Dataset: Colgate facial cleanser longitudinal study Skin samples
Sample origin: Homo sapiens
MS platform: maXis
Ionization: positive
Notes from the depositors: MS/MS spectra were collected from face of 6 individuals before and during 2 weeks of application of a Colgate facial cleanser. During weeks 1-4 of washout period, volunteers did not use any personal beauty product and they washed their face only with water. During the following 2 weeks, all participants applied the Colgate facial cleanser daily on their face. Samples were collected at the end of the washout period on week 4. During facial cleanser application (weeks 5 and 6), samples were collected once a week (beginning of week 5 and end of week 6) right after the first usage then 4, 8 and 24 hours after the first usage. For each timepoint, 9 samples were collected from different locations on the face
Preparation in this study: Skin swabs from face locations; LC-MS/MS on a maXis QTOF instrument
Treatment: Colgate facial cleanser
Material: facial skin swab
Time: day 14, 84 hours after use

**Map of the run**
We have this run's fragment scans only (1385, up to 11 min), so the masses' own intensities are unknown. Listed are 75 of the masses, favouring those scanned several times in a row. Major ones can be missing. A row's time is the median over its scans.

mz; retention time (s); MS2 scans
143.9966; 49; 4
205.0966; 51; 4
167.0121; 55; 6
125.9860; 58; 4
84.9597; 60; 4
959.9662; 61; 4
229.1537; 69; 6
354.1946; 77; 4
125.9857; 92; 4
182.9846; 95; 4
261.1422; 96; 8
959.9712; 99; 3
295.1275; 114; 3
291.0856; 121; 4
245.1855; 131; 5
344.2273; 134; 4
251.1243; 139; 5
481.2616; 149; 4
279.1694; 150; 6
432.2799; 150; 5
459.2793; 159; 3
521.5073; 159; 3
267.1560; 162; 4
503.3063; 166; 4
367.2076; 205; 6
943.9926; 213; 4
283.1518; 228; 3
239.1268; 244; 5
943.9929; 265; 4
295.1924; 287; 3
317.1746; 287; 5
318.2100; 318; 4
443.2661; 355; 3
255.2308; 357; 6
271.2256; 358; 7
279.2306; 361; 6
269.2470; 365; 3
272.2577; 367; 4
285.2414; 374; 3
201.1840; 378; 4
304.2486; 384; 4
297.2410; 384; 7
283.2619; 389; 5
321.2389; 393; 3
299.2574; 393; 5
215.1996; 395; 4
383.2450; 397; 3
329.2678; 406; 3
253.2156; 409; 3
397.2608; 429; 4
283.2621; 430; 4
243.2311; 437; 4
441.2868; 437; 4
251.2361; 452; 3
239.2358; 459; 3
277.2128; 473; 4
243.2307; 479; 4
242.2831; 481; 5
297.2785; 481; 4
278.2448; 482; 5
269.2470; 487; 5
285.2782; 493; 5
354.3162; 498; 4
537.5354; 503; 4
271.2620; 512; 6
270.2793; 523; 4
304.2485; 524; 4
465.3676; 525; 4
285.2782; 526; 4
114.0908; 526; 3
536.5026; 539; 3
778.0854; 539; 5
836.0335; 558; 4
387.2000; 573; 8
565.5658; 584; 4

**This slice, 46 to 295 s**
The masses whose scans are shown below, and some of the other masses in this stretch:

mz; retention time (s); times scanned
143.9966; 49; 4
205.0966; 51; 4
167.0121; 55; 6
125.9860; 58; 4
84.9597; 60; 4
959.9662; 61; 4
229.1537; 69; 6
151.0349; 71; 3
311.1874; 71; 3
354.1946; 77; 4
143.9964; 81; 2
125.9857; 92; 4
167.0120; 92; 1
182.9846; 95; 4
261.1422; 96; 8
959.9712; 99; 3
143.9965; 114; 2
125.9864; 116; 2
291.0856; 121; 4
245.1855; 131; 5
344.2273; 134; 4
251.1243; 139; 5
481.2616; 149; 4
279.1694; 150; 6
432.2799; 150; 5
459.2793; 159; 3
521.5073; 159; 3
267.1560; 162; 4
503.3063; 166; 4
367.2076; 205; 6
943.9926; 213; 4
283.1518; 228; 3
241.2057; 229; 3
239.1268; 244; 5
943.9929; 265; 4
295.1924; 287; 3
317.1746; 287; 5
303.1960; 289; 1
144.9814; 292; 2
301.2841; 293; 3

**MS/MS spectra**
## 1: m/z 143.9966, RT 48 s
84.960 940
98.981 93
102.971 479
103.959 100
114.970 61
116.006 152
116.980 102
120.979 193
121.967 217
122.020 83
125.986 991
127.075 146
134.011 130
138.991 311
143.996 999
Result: Reads as inorganic or metal-containing ion. Estimated probability 0.80.

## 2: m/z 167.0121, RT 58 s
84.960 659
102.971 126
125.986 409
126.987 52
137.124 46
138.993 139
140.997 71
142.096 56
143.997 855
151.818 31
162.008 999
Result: Probably not a sample metabolite as such: calcium adduct ion, CaC5H7N2O2+. Estimated probability 0.86.

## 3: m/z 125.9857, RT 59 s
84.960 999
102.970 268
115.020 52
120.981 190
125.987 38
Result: Probably not a sample metabolite as such: calcium adduct ion, CaC3H4NO2+. Estimated probability 0.65.

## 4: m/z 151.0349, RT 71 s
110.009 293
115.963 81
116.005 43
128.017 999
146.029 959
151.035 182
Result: Probably not a sample metabolite as such: magnesium adduct ion, MgC5H7N2O2+. Estimated probability 0.56.

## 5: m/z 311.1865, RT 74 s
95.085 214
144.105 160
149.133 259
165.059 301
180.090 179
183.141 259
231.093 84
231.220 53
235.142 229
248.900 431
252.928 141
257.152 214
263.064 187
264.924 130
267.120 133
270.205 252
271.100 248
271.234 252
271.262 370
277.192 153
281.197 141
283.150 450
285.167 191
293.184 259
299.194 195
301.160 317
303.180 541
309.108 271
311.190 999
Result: Precursor loses C6H10O5 to 149.133. Low-mass fragments fit 149.133 C11H17+, 95.085 C7H11+. No formula scored well. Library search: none.

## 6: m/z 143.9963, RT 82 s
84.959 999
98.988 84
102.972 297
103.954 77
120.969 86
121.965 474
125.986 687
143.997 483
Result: Reads as inorganic or metal-containing ion. Estimated probability 0.80.

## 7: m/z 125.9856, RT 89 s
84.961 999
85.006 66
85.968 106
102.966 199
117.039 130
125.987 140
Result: Probably not a sample metabolite as such: calcium adduct ion, CaC3H4NO2+. A better scan would help confirm this. Estimated probability 0.85.

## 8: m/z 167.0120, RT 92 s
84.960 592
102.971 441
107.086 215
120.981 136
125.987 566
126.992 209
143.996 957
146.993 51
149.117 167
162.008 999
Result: Probably not a sample metabolite as such: calcium adduct ion, CaC5H7N2O2+. Estimated probability 0.86.

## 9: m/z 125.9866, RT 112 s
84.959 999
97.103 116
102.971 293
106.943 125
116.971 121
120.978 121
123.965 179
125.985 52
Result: Reads as inorganic or metal-containing ion. Estimated probability 0.80.

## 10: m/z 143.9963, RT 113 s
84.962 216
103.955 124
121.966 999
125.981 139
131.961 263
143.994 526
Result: Reads as inorganic or metal-containing ion. Estimated probability 0.80.

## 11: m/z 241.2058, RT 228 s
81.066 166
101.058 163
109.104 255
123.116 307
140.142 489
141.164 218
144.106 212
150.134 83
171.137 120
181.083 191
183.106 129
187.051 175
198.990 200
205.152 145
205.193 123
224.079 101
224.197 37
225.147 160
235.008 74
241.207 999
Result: No formula scored well. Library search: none.

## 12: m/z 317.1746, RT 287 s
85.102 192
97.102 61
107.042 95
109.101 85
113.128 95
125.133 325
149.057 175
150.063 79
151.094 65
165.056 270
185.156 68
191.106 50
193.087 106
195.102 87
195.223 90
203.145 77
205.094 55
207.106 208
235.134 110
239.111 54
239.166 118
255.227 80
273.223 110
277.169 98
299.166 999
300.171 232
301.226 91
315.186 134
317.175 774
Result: The ion is C19H25O4+. Estimated probability 0.91.
Peak assignments: 85.102: C6H13+ | 109.101: C8H13+ | 125.133: C9H17+ (C10H8O4 lost) | 191.106: C12H15O2+ (C7H10O2 lost) | 193.087: C11H13O3+ (C8H12O lost) | 195.102: C11H15O3+ (C8H10O lost) | 235.134: C14H19O3+ (C5H6O lost) | 299.166: C19H23O3+ (H2O lost) | 317.175: C19H25O4+ (precursor)

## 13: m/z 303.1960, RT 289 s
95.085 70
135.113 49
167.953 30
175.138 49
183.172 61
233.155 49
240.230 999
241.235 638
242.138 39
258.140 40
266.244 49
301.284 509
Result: The ion is C19H27O3+. A better scan would help confirm this. Much of the strong signal is not assigned to this ion.

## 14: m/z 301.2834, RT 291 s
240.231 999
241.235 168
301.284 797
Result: Likely lauramidopropyl dimethylamine oxide, CCCCCCCCCCCC(=O)NCCC[N+](C)(C)[O-] or a close isomer (C17H36N2O2, [M+H]+). Estimated probability 0.76.
Peak assignments: 240.231: C15H30NO+ (C2H7NO lost) | 301.284: C17H37N2O2+ (precursor)

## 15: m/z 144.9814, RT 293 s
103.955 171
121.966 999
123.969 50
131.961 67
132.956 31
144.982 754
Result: Reads as inorganic or metal-containing ion. Estimated probability 0.80.

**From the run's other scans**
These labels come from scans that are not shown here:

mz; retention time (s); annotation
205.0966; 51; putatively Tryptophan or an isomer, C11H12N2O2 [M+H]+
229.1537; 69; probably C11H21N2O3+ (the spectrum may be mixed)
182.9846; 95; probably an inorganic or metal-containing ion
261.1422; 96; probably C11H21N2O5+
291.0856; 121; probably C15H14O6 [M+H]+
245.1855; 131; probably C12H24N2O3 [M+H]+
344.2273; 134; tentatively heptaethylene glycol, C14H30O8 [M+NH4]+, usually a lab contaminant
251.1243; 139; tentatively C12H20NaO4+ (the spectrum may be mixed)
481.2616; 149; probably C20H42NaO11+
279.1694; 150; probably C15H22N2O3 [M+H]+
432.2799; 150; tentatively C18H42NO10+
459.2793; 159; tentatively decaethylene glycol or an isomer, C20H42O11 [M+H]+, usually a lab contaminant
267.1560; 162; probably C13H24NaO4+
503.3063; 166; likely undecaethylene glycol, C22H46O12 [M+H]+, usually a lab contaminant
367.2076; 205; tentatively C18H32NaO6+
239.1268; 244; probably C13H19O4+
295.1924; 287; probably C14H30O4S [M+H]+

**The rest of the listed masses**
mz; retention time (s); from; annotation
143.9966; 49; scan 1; probably an inorganic or metal-containing ion
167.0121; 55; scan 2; probably a calcium adduct ion
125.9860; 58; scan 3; probably a calcium adduct ion
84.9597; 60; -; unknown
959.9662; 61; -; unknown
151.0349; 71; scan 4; probably a magnesium adduct ion
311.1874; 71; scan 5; unknown
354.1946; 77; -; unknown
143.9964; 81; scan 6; probably an inorganic or metal-containing ion
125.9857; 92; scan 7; probably a calcium adduct ion
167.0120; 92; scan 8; probably a calcium adduct ion
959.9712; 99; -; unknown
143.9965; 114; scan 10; probably an inorganic or metal-containing ion
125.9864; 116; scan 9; probably an inorganic or metal-containing ion
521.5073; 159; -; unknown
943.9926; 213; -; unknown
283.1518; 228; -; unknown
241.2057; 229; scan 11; unknown
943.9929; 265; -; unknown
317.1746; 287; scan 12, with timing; C19H25O4+, though it may just be [M+Na]+ of the molecule that gives 295.1924 (C14H30O4S)
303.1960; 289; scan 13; probably C19H27O3+ (the spectrum may be mixed)
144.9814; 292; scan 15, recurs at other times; probably an inorganic or metal-containing ion (perhaps background, or a peak's tail)
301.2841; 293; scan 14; likely lauramidopropyl dimethylamine oxide or an isomer, C17H36N2O2 [M+H]+, usually a lab contaminant